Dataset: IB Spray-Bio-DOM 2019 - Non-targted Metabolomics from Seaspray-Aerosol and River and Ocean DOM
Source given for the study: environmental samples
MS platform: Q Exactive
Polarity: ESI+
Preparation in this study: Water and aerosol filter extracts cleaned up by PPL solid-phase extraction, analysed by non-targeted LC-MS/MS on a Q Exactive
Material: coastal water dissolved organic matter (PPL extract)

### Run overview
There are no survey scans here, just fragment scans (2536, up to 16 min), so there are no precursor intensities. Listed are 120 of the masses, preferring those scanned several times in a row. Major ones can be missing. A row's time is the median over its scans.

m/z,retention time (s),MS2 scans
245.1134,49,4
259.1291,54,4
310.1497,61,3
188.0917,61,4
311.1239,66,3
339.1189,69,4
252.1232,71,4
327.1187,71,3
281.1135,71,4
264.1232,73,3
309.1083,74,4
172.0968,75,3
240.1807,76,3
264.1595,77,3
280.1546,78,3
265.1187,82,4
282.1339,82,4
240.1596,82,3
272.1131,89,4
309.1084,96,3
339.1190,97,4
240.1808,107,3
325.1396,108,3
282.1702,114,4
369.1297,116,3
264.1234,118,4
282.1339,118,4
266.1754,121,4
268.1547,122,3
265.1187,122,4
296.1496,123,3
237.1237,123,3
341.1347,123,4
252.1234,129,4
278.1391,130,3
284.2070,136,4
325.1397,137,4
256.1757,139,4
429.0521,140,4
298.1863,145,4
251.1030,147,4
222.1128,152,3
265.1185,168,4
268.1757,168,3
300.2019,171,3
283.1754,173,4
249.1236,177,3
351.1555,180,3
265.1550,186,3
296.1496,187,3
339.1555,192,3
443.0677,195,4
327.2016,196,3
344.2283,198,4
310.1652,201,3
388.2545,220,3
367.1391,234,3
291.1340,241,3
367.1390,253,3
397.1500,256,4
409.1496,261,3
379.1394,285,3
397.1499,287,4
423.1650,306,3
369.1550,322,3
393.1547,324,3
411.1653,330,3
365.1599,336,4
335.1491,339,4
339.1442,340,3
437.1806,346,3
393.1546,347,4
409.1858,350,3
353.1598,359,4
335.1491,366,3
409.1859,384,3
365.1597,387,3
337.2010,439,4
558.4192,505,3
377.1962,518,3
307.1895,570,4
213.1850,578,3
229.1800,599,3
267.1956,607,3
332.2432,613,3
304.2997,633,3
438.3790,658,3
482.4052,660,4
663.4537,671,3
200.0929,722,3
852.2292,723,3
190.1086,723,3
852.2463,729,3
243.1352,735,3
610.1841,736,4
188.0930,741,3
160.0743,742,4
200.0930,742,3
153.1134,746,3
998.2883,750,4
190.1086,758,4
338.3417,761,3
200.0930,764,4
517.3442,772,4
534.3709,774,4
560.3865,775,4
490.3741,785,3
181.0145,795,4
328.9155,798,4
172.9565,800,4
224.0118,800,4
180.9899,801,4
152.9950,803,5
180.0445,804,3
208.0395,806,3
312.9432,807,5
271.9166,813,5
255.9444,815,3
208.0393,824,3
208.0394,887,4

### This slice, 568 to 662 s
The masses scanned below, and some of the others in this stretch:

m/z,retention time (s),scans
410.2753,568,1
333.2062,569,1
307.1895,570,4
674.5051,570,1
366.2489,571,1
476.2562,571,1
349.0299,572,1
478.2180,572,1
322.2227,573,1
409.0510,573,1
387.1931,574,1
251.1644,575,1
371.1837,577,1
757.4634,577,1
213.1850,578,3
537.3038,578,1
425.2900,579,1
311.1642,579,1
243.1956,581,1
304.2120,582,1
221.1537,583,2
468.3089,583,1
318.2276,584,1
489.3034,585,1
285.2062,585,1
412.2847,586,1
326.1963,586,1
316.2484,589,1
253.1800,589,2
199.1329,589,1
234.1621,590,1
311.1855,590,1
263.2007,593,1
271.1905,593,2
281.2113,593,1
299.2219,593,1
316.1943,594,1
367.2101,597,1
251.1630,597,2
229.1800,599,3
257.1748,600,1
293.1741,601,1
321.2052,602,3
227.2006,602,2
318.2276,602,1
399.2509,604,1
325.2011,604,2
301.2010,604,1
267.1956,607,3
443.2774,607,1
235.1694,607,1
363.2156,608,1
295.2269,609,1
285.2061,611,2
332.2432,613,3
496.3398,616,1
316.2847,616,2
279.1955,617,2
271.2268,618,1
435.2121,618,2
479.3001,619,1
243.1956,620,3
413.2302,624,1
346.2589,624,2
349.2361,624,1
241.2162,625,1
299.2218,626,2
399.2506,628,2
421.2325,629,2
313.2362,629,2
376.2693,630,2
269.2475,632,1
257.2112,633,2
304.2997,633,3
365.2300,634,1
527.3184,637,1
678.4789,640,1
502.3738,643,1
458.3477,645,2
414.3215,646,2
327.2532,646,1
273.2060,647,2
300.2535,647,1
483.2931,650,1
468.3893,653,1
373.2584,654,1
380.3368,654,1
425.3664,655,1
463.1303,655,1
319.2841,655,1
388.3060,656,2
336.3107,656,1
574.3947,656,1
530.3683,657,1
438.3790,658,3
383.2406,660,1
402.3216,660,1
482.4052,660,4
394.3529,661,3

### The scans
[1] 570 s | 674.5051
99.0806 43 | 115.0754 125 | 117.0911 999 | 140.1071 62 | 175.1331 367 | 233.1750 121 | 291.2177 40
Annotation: [M+NH4]+ of C33H68O12, probably PPG (11), CC(O)COC(C)COC(C)COC(C)COC(C)COC(C)COC(C)COC(C)COC(C)COC(C)COC(C)CO. Confidence 0.71. Likely class: Organooxygen compounds.
Peaks: m/z 99.0806 C6H11O+ | m/z 115.0754 C6H11O2+ | m/z 117.0911 C6H13O2+ | m/z 175.1331 C9H19O3+ | m/z 233.1750 C12H25O4+
Ranked candidates for C33H68O12 [M+NH4]+: 0.71 PPG (11), CC(O)COC(C)COC(C)COC(C)COC(C)COC(C)COC(C)COC(C)COC(C)COC(C)COC(C)CO | 0.29 other

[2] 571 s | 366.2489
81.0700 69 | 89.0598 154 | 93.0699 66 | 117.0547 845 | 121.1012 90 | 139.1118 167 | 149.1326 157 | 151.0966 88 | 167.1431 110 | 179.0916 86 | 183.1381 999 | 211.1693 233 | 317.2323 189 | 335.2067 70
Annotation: Ion C17H36NO7+, likely [M+NH4]+ of C17H32O7; structure open. Confidence 0.93. Likely class: Carboxylic acids and derivatives. This scan alone may not settle the call.
Peaks: m/z 81.0700 C6H9+ | m/z 89.0598 C4H9O2+ | m/z 93.0699 C7H9+ | m/z 117.0547 C5H9O3+ | m/z 121.1012 C9H13+ | m/z 139.1118 C9H15O+ | m/z 149.1326 C11H17+ | m/z 151.0966 C6H15O4+ | m/z 167.1431 C11H19O+ | m/z 179.0916 C7H15O5+ | m/z 183.1381 C11H19O2+ | m/z 335.2067 C16H31O7+ (CH5N lost)

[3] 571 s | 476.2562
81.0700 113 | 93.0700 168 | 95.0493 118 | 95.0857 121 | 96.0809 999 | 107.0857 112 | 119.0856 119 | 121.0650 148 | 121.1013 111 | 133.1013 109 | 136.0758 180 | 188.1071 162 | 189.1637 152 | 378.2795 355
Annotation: Ranked ion formulas (unconfirmed): C26H39NO5P+, score 0.34. Neutral losses: H3PO4 to 378.2795. By mass alone: 136.0758 C8H10NO+, 133.1013 C10H13+, 121.1013 C9H13+, 121.0650 C8H9O+, 119.0856 C9H11+, 107.0857 C8H11+, 96.0809 C6H10N+, 95.0857 C7H11+, 95.0493 C6H7O+, 93.0700 C7H9+, 81.0700 C6H9+. Often a marker: 136.0758 (tyrosine immonium); isomers are possible.

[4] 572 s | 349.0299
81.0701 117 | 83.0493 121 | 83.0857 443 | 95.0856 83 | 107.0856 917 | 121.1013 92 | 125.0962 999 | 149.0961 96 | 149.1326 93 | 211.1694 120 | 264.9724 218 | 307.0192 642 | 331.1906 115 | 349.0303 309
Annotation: Ranked ion formulas (unconfirmed): C17H14ClO4S+, score 0.17. Neutral losses: C2H2O to 307.0192. By mass alone: 125.0962 C8H13O+, 121.1013 C9H13+, 107.0856 C8H11+, 95.0856 C7H11+, 83.0857 C6H11+, 83.0493 C5H7O+, 81.0701 C6H9+.

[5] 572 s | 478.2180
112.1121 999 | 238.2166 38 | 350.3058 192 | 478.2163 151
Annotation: Ranked ion formulas (unconfirmed): C23H32N3O8+, score 0.13. By mass alone: 112.1121 C7H14N+.

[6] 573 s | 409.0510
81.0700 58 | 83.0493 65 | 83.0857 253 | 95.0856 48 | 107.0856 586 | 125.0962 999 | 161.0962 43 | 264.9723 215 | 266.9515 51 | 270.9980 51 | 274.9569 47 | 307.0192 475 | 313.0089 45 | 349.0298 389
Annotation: Ranked ion formulas (unconfirmed): C12H19NaO12P+, score 0.23; C19H18ClO6S+, score 0.09. Neutral losses: C2H4O2 to 349.0298. By mass alone: 125.0962 C8H13O+, 107.0856 C8H11+, 83.0857 C6H11+, 83.0493 C5H7O+, 81.0700 C6H9+.

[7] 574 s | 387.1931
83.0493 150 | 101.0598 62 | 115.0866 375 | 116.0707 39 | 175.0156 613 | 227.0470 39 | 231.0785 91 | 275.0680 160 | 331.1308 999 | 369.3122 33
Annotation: Tentative composition C21H27N2O5+. This scan alone may not settle the call.

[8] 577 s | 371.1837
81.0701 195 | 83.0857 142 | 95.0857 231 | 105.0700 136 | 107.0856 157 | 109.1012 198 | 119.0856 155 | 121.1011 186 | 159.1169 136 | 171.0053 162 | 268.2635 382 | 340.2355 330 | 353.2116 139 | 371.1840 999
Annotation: Tentative composition C20H28NaO5+. This ion alone may not settle the call. Confidence 0.86.
Peaks: m/z 81.0701 C6H9+ | m/z 83.0857 C6H11+ | m/z 95.0857 C7H11+ | m/z 105.0700 C8H9+ | m/z 107.0856 C8H11+ | m/z 109.1012 C8H13+ | m/z 119.0856 C9H11+ | m/z 121.1011 C9H13+ | m/z 159.1169 C12H15+ | m/z 371.1840 precursor

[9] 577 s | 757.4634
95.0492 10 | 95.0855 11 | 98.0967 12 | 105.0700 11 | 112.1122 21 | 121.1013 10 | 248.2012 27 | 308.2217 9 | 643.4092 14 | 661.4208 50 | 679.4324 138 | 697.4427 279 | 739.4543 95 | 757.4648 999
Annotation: Ion C42H65N2O10+, likely [M+H]+ of C42H64N2O10; structure open. Confidence 0.72.
Peaks: m/z 95.0855 C7H11+ | m/z 98.0967 C6H12N+ | m/z 112.1122 C7H14N+ | m/z 248.2012 C16H26NO+ | m/z 643.4092 C40H55N2O5+ | m/z 661.4208 C40H57N2O6+ | m/z 679.4324 C40H59N2O7+ (C2H6O3 lost) | m/z 697.4427 C40H61N2O8+ (C2H4O2 lost) | m/z 739.4543 C42H63N2O9+ (H2O lost) | m/z 757.4648 precursor
Ranked candidates for C42H64N2O10 [M+H]+: 0.05 CNCCNCC1(O)C2OC(=O)C=C2C2C(CC3(O)C2(C)CCC2C3(O)CC3CC(C(C)C4CCCC4)CCC4C(O)CCC2(C=O)C34OC(C)=O)C1O (in silico) | 0.03 CNCCNCC1(O)C2OC(=O)C=C2C2C(CC3(OC(C)=O)C2(C)CCC2C3(O)CC3CC(C(C)C4CCCC4)CCC4C(O)CCC2(C=O)C34O)C1O (in silico) | 0.03 CNCCNCC1(O)C2OC(=O)C=C2C2C(CC3(O)C2(C)CCC2C3(O)CC3CC(C(C)C4CCCC4)CCC4C(OC(C)=O)CCC2(C=O)C34O)C1O (in silico) | 0.89 other

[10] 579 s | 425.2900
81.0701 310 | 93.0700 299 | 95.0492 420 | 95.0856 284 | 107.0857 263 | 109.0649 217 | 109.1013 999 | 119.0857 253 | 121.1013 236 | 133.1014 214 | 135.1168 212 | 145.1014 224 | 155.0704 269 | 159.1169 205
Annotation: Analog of Radiclonic acid (CCC(C)CC(C)CC(CO)CC(C)C=C(C)C=C(CC(C)C(=O)O)C(=O)O); mass difference +27.9949, +CO. 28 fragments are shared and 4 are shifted. So [M+H]+ of C24H40O6. Treat the relationship as a lead only.
Peaks: m/z 81.0701 C6H9+ | m/z 93.0700 C7H9+ | m/z 95.0492 C6H7O+ | m/z 95.0856 C7H11+ | m/z 107.0857 C8H11+ | m/z 109.0649 C7H9O+ | m/z 109.1013 C8H13+ | m/z 119.0857 C9H11+ | m/z 121.1013 C9H13+ | m/z 133.1014 C10H13+ | m/z 135.1168 C10H15+ | m/z 145.1014 C11H13+ | m/z 159.1169 C12H15+

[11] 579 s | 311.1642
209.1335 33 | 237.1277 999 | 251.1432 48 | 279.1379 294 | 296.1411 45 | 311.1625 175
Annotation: The ion is C20H23O3+. Confidence 1.00.
Peaks: m/z 237.1277 C17H17O+ (C3H6O2 lost) | m/z 251.1432 C18H19O+ (C2H4O2 lost) | m/z 279.1379 C19H19O2+ (CH4O lost) | m/z 311.1625 precursor

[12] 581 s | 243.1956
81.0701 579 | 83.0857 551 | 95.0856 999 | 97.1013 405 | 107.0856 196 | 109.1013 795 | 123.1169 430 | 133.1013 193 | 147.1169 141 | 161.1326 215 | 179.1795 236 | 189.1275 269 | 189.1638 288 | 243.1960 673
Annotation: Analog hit: Brassylic acid | O=C(O)CCCCCCCCCCCC(=O)O | [M+H-H2O]+ | delta +16.0313 | +CH4. (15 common, 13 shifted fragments) That gives C14H27O3+. The scaffold is a hypothesis.
Peaks: m/z 81.0701 C6H9+ | m/z 83.0857 C6H11+ | m/z 95.0856 C7H11+ | m/z 97.1013 C7H13+ | m/z 107.0856 C8H11+ | m/z 109.1013 C8H13+ | m/z 123.1169 C9H15+ | m/z 133.1013 C10H13+ | m/z 147.1169 C11H15+ | m/z 161.1326 C12H17+ | m/z 179.1795 C13H23+ (CH2O2 + H2O lost) | m/z 189.1638 C14H21+ (3 H2O lost) | m/z 243.1960 precursor

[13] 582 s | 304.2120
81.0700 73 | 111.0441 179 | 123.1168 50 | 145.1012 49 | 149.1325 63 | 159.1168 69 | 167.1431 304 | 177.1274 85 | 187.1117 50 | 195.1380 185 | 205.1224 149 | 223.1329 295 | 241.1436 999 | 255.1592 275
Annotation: The ion is C15H30NO5+. Confidence 1.00.
Peaks: m/z 81.0700 C6H9+ | m/z 111.0441 C6H7O2+ | m/z 123.1168 C9H15+ | m/z 145.1012 C11H13+ | m/z 149.1325 C11H17+ | m/z 159.1168 C12H15+ | m/z 167.1431 C11H19O+ | m/z 177.1274 C12H17O+ | m/z 187.1117 C13H15O+ | m/z 195.1380 C12H19O2+ | m/z 205.1224 C13H17O2+ | m/z 223.1329 C13H19O3+ | m/z 241.1436 C13H21O4+ | m/z 255.1592 C14H23O4+

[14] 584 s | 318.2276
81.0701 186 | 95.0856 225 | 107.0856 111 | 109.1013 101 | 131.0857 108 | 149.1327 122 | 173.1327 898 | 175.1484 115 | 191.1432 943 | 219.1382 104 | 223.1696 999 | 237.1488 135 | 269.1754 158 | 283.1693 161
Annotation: The ion is C16H32NO5+. Confidence 1.00.
Peaks: m/z 81.0701 C6H9+ | m/z 95.0856 C7H11+ | m/z 107.0856 C8H11+ | m/z 109.1013 C8H13+ | m/z 131.0857 C10H11+ | m/z 149.1327 C11H17+ | m/z 173.1327 C13H17+ | m/z 175.1484 C13H19+ | m/z 191.1432 C13H19O+ | m/z 219.1382 C14H19O2+ | m/z 223.1696 C14H23O2+ | m/z 237.1488 C14H21O3+ | m/z 269.1754 C15H25O4+

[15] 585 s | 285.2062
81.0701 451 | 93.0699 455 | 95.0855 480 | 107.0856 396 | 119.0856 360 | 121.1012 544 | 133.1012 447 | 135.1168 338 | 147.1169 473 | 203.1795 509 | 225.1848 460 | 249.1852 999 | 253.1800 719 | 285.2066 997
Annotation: The ion is C16H29O4+. Confidence 1.00.
Peaks: m/z 81.0701 C6H9+ | m/z 93.0699 C7H9+ | m/z 95.0855 C7H11+ | m/z 107.0856 C8H11+ | m/z 119.0856 C9H11+ | m/z 121.1012 C9H13+ | m/z 133.1012 C10H13+ | m/z 135.1168 C10H15+ | m/z 147.1169 C11H15+ | m/z 203.1795 C15H23+ | m/z 225.1848 C14H25O2+ (C2H4O2 lost) | m/z 249.1852 C16H25O2+ (2 H2O lost) | m/z 253.1800 C15H25O3+ (CH4O lost) | m/z 285.2066 precursor

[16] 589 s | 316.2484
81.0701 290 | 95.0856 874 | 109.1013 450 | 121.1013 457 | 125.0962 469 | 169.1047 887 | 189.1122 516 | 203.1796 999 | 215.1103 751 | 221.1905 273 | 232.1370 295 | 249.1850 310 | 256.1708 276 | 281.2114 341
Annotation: Ion C17H34NO4+, likely [M+NH4]+ of C17H30O4; structure open. Confidence 0.89.
Peaks: m/z 81.0701 C6H9+ | m/z 95.0856 C7H11+ | m/z 109.1013 C8H13+ | m/z 121.1013 C9H13+ | m/z 125.0962 C8H13O+ | m/z 189.1122 C9H17O4+ | m/z 203.1796 C15H23+ | m/z 221.1905 C15H25O+ | m/z 249.1850 C16H25O2+ | m/z 281.2114 C17H29O3+ (H2O + NH3 lost)

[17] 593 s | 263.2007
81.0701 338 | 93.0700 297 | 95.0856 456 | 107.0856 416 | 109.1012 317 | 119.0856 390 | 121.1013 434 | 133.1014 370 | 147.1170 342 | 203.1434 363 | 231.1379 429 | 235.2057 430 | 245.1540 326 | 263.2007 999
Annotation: The ion is C17H27O2+. Possibly formed in the source. Confidence 1.00.
Peaks: m/z 81.0701 C6H9+ | m/z 93.0700 C7H9+ | m/z 95.0856 C7H11+ | m/z 107.0856 C8H11+ | m/z 109.1012 C8H13+ | m/z 119.0856 C9H11+ | m/z 121.1013 C9H13+ | m/z 133.1014 C10H13+ | m/z 147.1170 C11H15+ | m/z 203.1434 C14H19O+ (C3H8O lost) | m/z 235.2057 C16H27O+ (CO lost) | m/z 263.2007 precursor

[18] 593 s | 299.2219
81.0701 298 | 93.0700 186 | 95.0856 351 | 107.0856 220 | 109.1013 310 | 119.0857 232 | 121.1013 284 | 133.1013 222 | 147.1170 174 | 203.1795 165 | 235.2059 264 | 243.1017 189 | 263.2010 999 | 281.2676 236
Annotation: Comes out with scan 16, and the two masses fit one molecule, C17H30O4, as [M+NH4]+ there and [M+H]+ here. So this ion is probably C17H31O4+.
Peaks: m/z 81.0701 C6H9+ | m/z 93.0700 C7H9+ | m/z 95.0856 C7H11+ | m/z 107.0856 C8H11+ | m/z 109.1013 C8H13+ | m/z 119.0857 C9H11+ | m/z 121.1013 C9H13+ | m/z 133.1013 C10H13+ | m/z 147.1170 C11H15+ | m/z 203.1795 C15H23+ | m/z 235.2059 C16H27O+ (CH2O2 + H2O lost) | m/z 263.2010 C17H27O2+ (2 H2O lost)

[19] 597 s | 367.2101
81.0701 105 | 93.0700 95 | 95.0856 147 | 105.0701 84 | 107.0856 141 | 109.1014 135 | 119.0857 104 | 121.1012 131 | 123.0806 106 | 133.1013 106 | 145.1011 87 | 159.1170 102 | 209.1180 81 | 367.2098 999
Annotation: The ion is C20H31O6+. This ion alone may not settle the call. Confidence 0.96.
Peaks: m/z 81.0701 C6H9+ | m/z 93.0700 C7H9+ | m/z 95.0856 C7H11+ | m/z 105.0701 C8H9+ | m/z 107.0856 C8H11+ | m/z 109.1014 C8H13+ | m/z 119.0857 C9H11+ | m/z 121.1012 C9H13+ | m/z 123.0806 C8H11O+ | m/z 133.1013 C10H13+ | m/z 145.1011 C11H13+ | m/z 159.1170 C12H15+ | m/z 209.1180 C12H17O3+ | m/z 367.2098 precursor

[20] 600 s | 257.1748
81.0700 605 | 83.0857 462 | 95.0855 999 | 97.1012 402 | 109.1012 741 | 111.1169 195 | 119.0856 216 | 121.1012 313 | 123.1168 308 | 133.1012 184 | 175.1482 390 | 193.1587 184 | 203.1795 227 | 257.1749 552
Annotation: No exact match. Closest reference: Dodecanedioic acid, O=C(O)CCCCCCCCCCC(=O)O ([M+H]+ 231.1591), shifted by +26.0157 (+C2H2). (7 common, 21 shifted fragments) Formula C14H24O4, [M+H]+. The link is tentative.
Peaks: m/z 81.0700 C6H9+ | m/z 83.0857 C6H11+ | m/z 95.0855 C7H11+ | m/z 97.1012 C7H13+ | m/z 109.1012 C8H13+ | m/z 119.0856 C9H11+ | m/z 121.1012 C9H13+ | m/z 123.1168 C9H15+ | m/z 133.1012 C10H13+ | m/z 175.1482 C13H19+ | m/z 193.1587 C13H21O+ (CH2O2 + H2O lost) | m/z 257.1749 precursor

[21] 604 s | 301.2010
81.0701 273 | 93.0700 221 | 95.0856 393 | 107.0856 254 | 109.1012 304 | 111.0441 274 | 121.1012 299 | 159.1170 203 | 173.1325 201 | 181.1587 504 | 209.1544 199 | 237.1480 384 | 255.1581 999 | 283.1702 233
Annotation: Tentative composition C16H29O5+. Confidence 0.82.
Peaks: m/z 81.0701 C6H9+ | m/z 93.0700 C7H9+ | m/z 95.0856 C7H11+ | m/z 107.0856 C8H11+ | m/z 109.1012 C8H13+ | m/z 111.0441 C6H7O2+ | m/z 121.1012 C9H13+ | m/z 159.1170 C12H15+ | m/z 173.1325 C13H17+ | m/z 181.1587 C12H21O+ | m/z 209.1544 C13H21O2+ (C3H8O3 lost) | m/z 237.1480 C14H21O3+

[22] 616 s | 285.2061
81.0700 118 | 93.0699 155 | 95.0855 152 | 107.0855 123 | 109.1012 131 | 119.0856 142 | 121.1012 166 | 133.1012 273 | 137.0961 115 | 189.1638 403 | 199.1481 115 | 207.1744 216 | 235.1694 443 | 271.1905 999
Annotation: Ion C16H29O4+, likely [M+H]+ of C16H28O4; structure open. Confidence 0.90.
Peaks: m/z 81.0700 C6H9+ | m/z 93.0699 C7H9+ | m/z 95.0855 C7H11+ | m/z 107.0855 C8H11+ | m/z 109.1012 C8H13+ | m/z 119.0856 C9H11+ | m/z 121.1012 C9H13+ | m/z 133.1012 C10H13+ | m/z 137.0961 C9H13O+ | m/z 189.1638 C14H21+ | m/z 199.1481 C15H19+ | m/z 207.1744 C14H23O+ (C2H6O3 lost) | m/z 235.1694 C15H23O2+ | m/z 271.1905 C15H27O4+ (CH2 lost)

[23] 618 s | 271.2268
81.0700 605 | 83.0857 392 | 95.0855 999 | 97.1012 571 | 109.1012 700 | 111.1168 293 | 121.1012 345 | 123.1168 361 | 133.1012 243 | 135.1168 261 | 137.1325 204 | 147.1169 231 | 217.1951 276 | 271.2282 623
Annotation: Ion C16H31O3+, likely [M+H]+ of C16H30O3; structure open. Confidence 0.91.
Peaks: m/z 81.0700 C6H9+ | m/z 83.0857 C6H11+ | m/z 95.0855 C7H11+ | m/z 97.1012 C7H13+ | m/z 109.1012 C8H13+ | m/z 111.1168 C8H15+ | m/z 121.1012 C9H13+ | m/z 123.1168 C9H15+ | m/z 133.1012 C10H13+ | m/z 135.1168 C10H15+ | m/z 137.1325 C10H17+ | m/z 147.1169 C11H15+ | m/z 217.1951 C16H25+ (3 H2O lost) | m/z 271.2282 precursor

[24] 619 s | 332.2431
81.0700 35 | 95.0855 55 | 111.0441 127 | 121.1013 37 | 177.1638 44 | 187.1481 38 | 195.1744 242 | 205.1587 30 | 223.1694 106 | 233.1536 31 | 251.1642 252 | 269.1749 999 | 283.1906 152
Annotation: The ion is C17H34NO5+. Confidence 1.00.
Peaks: m/z 95.0855 C7H11+ | m/z 111.0441 C6H7O2+ | m/z 177.1638 C13H21+ | m/z 195.1744 C13H23O+ | m/z 223.1694 C14H23O2+ | m/z 251.1642 C15H23O3+ | m/z 269.1749 C15H25O4+ | m/z 283.1906 C16H27O4+

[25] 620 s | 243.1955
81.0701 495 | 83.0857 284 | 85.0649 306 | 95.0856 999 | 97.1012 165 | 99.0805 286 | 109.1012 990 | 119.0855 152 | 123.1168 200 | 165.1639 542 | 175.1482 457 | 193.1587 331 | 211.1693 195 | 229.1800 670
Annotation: The ion is C14H27O3+. Confidence 1.00.
Peaks: m/z 81.0701 C6H9+ | m/z 83.0857 C6H11+ | m/z 85.0649 C5H9O+ | m/z 95.0856 C7H11+ | m/z 97.1012 C7H13+ | m/z 99.0805 C6H11O+ | m/z 109.1012 C8H13+ | m/z 119.0855 C9H11+ | m/z 123.1168 C9H15+ | m/z 165.1639 C12H21+ (C2H6O3 lost) | m/z 175.1482 C13H19+ | m/z 193.1587 C13H21O+ | m/z 211.1693 C13H23O2+ (CH4O lost) | m/z 229.1800 C13H25O3+ (CH2 lost)

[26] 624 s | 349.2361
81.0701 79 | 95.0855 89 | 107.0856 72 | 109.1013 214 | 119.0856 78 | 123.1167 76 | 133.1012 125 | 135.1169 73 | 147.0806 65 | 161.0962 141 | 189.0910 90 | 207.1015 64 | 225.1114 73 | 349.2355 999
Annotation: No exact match. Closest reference: a known compound, CC(=O)OCC(=CC(=O)O)CCC1=C(C)CC(=O)C2C(C)(C)CCCC12C ([M+H]+ 377.2323), shifted by -27.9949 (-CO). (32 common, 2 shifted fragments) Ion C21H33O4+, neutral C21H32O4. The link is tentative.
Peaks: m/z 81.0701 C6H9+ | m/z 95.0855 C7H11+ | m/z 107.0856 C8H11+ | m/z 109.1013 C8H13+ | m/z 119.0856 C9H11+ | m/z 123.1167 C9H15+ | m/z 133.1012 C10H13+ | m/z 135.1169 C10H15+ | m/z 147.0806 C10H11O+ | m/z 161.0962 C11H13O+ | m/z 189.0910 C12H13O2+ | m/z 349.2355 precursor

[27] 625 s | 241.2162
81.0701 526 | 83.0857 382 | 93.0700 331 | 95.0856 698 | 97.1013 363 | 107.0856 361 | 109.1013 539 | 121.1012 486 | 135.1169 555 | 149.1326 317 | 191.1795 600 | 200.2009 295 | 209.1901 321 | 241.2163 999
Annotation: Ion C15H29O2+, likely [M+H]+ of C15H28O2; structure open. Confidence 0.74. Likely class: Fatty Acyls.
Peaks: m/z 81.0701 C6H9+ | m/z 83.0857 C6H11+ | m/z 93.0700 C7H9+ | m/z 95.0856 C7H11+ | m/z 97.1013 C7H13+ | m/z 107.0856 C8H11+ | m/z 109.1013 C8H13+ | m/z 121.1012 C9H13+ | m/z 191.1795 C14H23+ | m/z 209.1901 C14H25O+ (CH4O lost) | m/z 241.2163 precursor

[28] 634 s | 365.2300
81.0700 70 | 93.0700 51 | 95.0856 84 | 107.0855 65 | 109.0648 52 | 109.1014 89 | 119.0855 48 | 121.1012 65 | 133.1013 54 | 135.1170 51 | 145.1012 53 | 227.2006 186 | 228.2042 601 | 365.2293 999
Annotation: Tentative composition C19H34NaO5+. This ion alone may not settle the call.

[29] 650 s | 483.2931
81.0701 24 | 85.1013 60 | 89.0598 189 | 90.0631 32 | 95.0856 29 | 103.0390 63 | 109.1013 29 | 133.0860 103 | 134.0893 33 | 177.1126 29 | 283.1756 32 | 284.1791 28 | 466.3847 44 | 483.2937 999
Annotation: Ranked ion formulas (unconfirmed): C24H44NaO8+, score 0.24. By mass alone: 133.0860 C6H13O3+, 109.1013 C8H13+, 103.0390 C4H7O3+, 95.0856 C7H11+, 89.0598 C4H9O2+, 85.1013 C6H13+, 81.0701 C6H9+. Often a marker: 133.0860 (polyethylene glycol unit), 89.0598 (polyethylene glycol unit); isomers are possible.

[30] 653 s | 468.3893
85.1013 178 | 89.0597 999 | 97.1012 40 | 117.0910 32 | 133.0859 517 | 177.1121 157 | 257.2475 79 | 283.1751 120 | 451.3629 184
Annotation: Ion C24H54NO7+, likely [M+NH4]+ of C24H50O7; structure open. Confidence 0.82. Likely class: Organooxygen compounds.
Peaks: m/z 85.1013 C6H13+ | m/z 97.1012 C7H13+ | m/z 257.2475 C16H33O2+ | m/z 283.1751 C12H27O7+ | m/z 451.3629 C24H51O7+ (NH3 lost)
Ranked candidates for C24H50O7 [M+NH4]+: 0.38 Hexaethylene glycol monododecyl ether, CCCCCCCCCCCCOCCOCCOCCOCCOCCOCCO | 0.05 CCCCCCCCCCC(C)OCCOCCOCCOCCOCCOCCO (in silico) | 0.57 other

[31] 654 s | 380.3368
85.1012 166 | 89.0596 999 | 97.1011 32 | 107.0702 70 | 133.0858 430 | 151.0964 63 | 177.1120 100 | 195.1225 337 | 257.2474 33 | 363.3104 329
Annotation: Likely 3,6,9,12-Tetraoxatetracosan-1-ol, CCCCCCCCCCCCOCCOCCOCCOCCO or a close isomer (C20H42O5, [M+NH4]+). Confidence 0.83. Likely class: Organooxygen compounds.
Peaks: m/z 85.1012 C6H13+ | m/z 107.0702 C4H11O3+ | m/z 151.0964 C6H15O4+ | m/z 195.1225 C8H19O5+ | m/z 363.3104 C20H43O5+ (NH3 lost)

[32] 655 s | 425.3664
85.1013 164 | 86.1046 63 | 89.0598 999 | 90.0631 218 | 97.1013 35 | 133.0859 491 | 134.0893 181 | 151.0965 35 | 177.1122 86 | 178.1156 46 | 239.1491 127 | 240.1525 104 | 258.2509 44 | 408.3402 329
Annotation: [M+NH4]+ of C22H46O6; a weak lead is Laureth-5, CCCCCCCCCCCCOCCOCCOCCOCCOCCO or something close to it. Confidence 0.66. Likely class: Organooxygen compounds. What was isolated is the M+1 isotope of that ion.

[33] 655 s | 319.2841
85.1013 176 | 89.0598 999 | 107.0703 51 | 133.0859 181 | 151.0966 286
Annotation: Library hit: Triethylene Glycol Monododecyl Ether; C18H38O4; [M+H]+; CCCCCCCCCCCCOCCOCCOCCO. Branching and double-bond position are not determined by this spectrum.
Peaks: m/z 85.1013 C6H13+ | m/z 107.0703 C4H11O3+ | m/z 151.0966 C6H15O4+

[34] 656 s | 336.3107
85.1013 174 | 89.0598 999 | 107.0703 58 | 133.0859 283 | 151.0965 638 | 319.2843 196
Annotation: Elutes with scan 33, and the two masses fit one molecule, C18H38O4, as [M+H]+ there and [M+NH4]+ here. Likely Triethylene Glycol Monododecyl Ether, CCCCCCCCCCCCOCCOCCOCCO or a close isomer (C18H38O4, [M+NH4]+). Confidence 0.72. Likely class: Organooxygen compounds.
Peaks: m/z 85.1013 C6H13+ | m/z 107.0703 C4H11O3+ | m/z 151.0965 C6H15O4+ | m/z 319.2843 C18H39O4+ (NH3 lost)

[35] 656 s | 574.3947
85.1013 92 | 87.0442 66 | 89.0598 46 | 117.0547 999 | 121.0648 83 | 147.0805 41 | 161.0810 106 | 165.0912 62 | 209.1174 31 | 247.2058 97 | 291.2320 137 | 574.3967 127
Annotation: [M+NH4]+ of C30H52O9; a weak lead is CCCCCCCCCc1ccc(OCCOCCOCCOCCOCCOCCOCC(=O)OC)cc1 or something close to it. Confidence 0.53. Likely class: Phenol ethers.
Peaks: m/z 85.1013 C6H13+ | m/z 87.0442 C4H7O2+ | m/z 89.0598 C4H9O2+ | m/z 117.0547 C5H9O3+ | m/z 121.0648 C8H9O+ | m/z 147.0805 C10H11O+ | m/z 161.0810 C7H13O4+ | m/z 165.0912 C10H13O2+ | m/z 247.2058 C17H27O+ | m/z 291.2320 C19H31O2+ | m/z 574.3967 precursor
Ranked candidates for C30H52O9 [M+NH4]+: 0.41 CCCCCCCCCc1ccc(OCCOCCOCCOCCOCCOCCOCC(=O)OC)cc1 | 0.19 CCCCCCCCCc1ccc(OCCOCCOCCOCCOCCOCCOCCC(=O)O)cc1 | 0.40 other

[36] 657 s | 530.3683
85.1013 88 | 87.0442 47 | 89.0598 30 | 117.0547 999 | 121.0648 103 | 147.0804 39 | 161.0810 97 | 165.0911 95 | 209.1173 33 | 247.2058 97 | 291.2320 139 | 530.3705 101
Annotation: [M+NH4]+ of C28H48O8; a weak lead is CCCCCCCCCc1ccc(OCCOCCOCCOCCOCCOCC(=O)OC)cc1 or something close to it. Confidence 0.52.
Peaks: m/z 85.1013 C6H13+ | m/z 87.0442 C4H7O2+ | m/z 117.0547 C5H9O3+ | m/z 121.0648 C8H9O+ | m/z 161.0810 C7H13O4+ | m/z 165.0911 C10H13O2+ | m/z 247.2058 C17H27O+ | m/z 291.2320 C19H31O2+ | m/z 530.3705 precursor
Ranked candidates for C28H48O8 [M+NH4]+: 0.27 CCCCCCCCCc1ccc(OCCOCCOCCOCCOCCOCC(=O)OC)cc1 | 0.09 CCCCCCC(C)(C)c1ccc(OCCOCCOCCOCCOCCOCC(=O)OC)cc1 (in silico) | 0.64 other

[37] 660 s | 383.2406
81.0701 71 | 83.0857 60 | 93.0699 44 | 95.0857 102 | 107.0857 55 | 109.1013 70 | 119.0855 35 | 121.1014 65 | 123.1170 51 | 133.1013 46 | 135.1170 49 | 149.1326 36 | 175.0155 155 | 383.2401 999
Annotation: Ranked ion formulas (unconfirmed): C19H36NaO6+, score 0.17. By mass alone: 149.1326 C11H17+, 135.1170 C10H15+, 133.1013 C10H13+, 123.1170 C9H15+, 121.1014 C9H13+, 119.0855 C9H11+, 109.1013 C8H13+, 107.0857 C8H11+, 95.0857 C7H11+, 93.0699 C7H9+, 83.0857 C6H11+, 81.0701 C6H9+.

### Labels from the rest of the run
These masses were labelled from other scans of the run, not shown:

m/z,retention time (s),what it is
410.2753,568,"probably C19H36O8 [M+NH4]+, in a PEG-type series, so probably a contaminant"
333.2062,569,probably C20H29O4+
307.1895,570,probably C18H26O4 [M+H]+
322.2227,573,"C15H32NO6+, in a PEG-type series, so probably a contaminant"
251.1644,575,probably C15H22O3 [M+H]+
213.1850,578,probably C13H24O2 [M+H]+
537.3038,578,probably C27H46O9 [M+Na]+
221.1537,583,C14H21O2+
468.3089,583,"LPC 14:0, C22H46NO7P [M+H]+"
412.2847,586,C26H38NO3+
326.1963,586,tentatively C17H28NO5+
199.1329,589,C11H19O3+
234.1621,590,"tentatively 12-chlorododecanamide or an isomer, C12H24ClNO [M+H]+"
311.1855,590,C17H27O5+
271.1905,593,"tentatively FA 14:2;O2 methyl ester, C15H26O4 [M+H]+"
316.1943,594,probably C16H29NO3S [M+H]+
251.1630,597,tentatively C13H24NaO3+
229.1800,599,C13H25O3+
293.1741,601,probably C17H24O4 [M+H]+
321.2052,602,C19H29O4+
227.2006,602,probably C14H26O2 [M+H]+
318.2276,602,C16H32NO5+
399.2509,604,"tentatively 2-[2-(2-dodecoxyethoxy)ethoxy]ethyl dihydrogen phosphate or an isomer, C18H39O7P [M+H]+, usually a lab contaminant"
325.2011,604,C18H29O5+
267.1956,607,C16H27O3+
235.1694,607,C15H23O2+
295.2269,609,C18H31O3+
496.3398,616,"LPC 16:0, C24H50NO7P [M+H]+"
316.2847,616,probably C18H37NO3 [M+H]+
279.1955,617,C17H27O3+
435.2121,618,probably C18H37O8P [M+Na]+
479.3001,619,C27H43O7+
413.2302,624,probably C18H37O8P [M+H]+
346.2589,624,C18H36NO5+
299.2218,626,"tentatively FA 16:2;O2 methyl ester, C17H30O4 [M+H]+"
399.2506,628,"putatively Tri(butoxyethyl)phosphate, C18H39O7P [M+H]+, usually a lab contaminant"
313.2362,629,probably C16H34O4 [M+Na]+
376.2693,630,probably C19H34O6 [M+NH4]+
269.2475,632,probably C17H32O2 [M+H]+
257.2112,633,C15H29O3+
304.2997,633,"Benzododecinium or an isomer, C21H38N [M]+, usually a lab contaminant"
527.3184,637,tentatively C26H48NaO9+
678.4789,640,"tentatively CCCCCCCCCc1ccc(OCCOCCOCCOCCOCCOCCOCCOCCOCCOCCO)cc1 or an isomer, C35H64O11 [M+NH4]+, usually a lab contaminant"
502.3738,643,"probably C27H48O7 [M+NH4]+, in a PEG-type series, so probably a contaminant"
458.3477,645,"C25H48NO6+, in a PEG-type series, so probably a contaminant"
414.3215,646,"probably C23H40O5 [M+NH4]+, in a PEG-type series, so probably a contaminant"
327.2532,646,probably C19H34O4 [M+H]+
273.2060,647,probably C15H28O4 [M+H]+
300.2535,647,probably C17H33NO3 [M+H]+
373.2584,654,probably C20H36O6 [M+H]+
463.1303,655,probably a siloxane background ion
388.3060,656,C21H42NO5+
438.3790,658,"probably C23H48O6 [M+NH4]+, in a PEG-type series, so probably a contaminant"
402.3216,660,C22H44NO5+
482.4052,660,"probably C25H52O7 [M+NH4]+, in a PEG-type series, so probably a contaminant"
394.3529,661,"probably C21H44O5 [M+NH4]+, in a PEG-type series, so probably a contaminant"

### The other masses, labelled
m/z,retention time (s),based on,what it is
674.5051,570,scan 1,"likely PPG (11), C33H68O12 [M+NH4]+, usually a lab contaminant"
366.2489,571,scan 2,"probably C17H32O7 [M+NH4]+, in a PEG-type series, so probably a contaminant"
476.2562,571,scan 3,unlabelled
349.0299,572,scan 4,unlabelled
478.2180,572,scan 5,unlabelled
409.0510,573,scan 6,unlabelled
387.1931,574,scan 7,tentatively C21H27N2O5+
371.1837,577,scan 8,tentatively C20H28NaO5+
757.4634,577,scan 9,probably C42H64N2O10 [M+H]+
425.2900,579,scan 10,probably C24H40O6 [M+H]+
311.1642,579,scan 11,C20H23O3+
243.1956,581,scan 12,C14H27O3+
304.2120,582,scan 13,C15H30NO5+
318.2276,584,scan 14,C16H32NO5+
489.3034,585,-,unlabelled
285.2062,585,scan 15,C16H29O4+
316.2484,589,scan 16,probably C17H30O4 [M+NH4]+
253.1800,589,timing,probably [M+H-H2O]+ of the molecule that gives 271.1905 (tentatively FA 14:2;O2 methyl ester)
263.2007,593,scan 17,C17H27O2+
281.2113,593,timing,probably [M+H-H2O]+ of the molecule that gives 316.2484 (C17H30O4)
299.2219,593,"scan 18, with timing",probably [M+H]+ of the molecule that gives 316.2484 (C17H30O4)
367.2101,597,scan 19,probably C20H31O6+
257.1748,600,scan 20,probably C14H24O4 [M+H]+
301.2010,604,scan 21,tentatively C16H29O5+
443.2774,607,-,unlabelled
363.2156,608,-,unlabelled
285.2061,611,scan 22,probably C16H28O4 [M+H]+
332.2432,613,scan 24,C17H34NO5+
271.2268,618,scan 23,probably C16H30O3 [M+H]+
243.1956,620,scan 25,C14H27O3+
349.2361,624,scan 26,probably C21H32O4 [M+H]+
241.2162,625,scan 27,probably C15H28O2 [M+H]+
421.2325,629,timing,"probably [M+Na]+ of the molecule that gives 399.2506 (putatively Tri(butoxyethyl)phosphate), usually a lab contaminant"
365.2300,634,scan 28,tentatively C19H34NaO5+
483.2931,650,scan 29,unlabelled
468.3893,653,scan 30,probably C24H50O7 [M+NH4]+
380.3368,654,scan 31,"likely 3,6,9,12-Tetraoxatetracosan-1-ol or an isomer, C20H42O5 [M+NH4]+, usually a lab contaminant"
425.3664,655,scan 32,perhaps an isotope peak of C22H50NO6+
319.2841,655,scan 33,"putatively Triethylene Glycol Monododecyl Ether or an isomer, C18H38O4 [M+H]+, usually a lab contaminant"
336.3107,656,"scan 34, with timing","probably [M+NH4]+ of the molecule that gives 319.2841 (putatively Triethylene Glycol Monododecyl Ether or an isomer), usually a lab contaminant"
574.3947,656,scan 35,"tentatively CCCCCCCCCc1ccc(OCCOCCOCCOCCOCCOCCOCC(=O)OC)cc1 or an isomer, C30H52O9 [M+NH4]+, usually a lab contaminant"
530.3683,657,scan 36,"tentatively CCCCCCCCCc1ccc(OCCOCCOCCOCCOCCOCC(=O)OC)cc1 or an isomer, C28H48O8 [M+NH4]+, usually a lab contaminant"
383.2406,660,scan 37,unlabelled

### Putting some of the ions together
- At 589 s, 3 masses probably come from one molecule, C17H30O4: 316.2484 [M+NH4]+, 299.2219 [M+H]+ and 281.2113 [M+H-H2O]+.
- At 593 s, 2 masses probably come from one molecule, tentatively FA 14:2;O2 methyl ester (C15H26O4): 271.1905 [M+H]+ and 253.1800 [M+H-H2O]+.
- At 628 s, 2 masses probably come from one molecule, putatively Tri(butoxyethyl)phosphate (C18H39O7P), usually a lab contaminant: 399.2506 [M+H]+ and 421.2325 [M+Na]+.
- At 655 s, 2 masses probably come from one molecule, putatively Triethylene Glycol Monododecyl Ether or an isomer (C18H38O4), usually a lab contaminant: 319.2841 [M+H]+ and 336.3107 [M+NH4]+.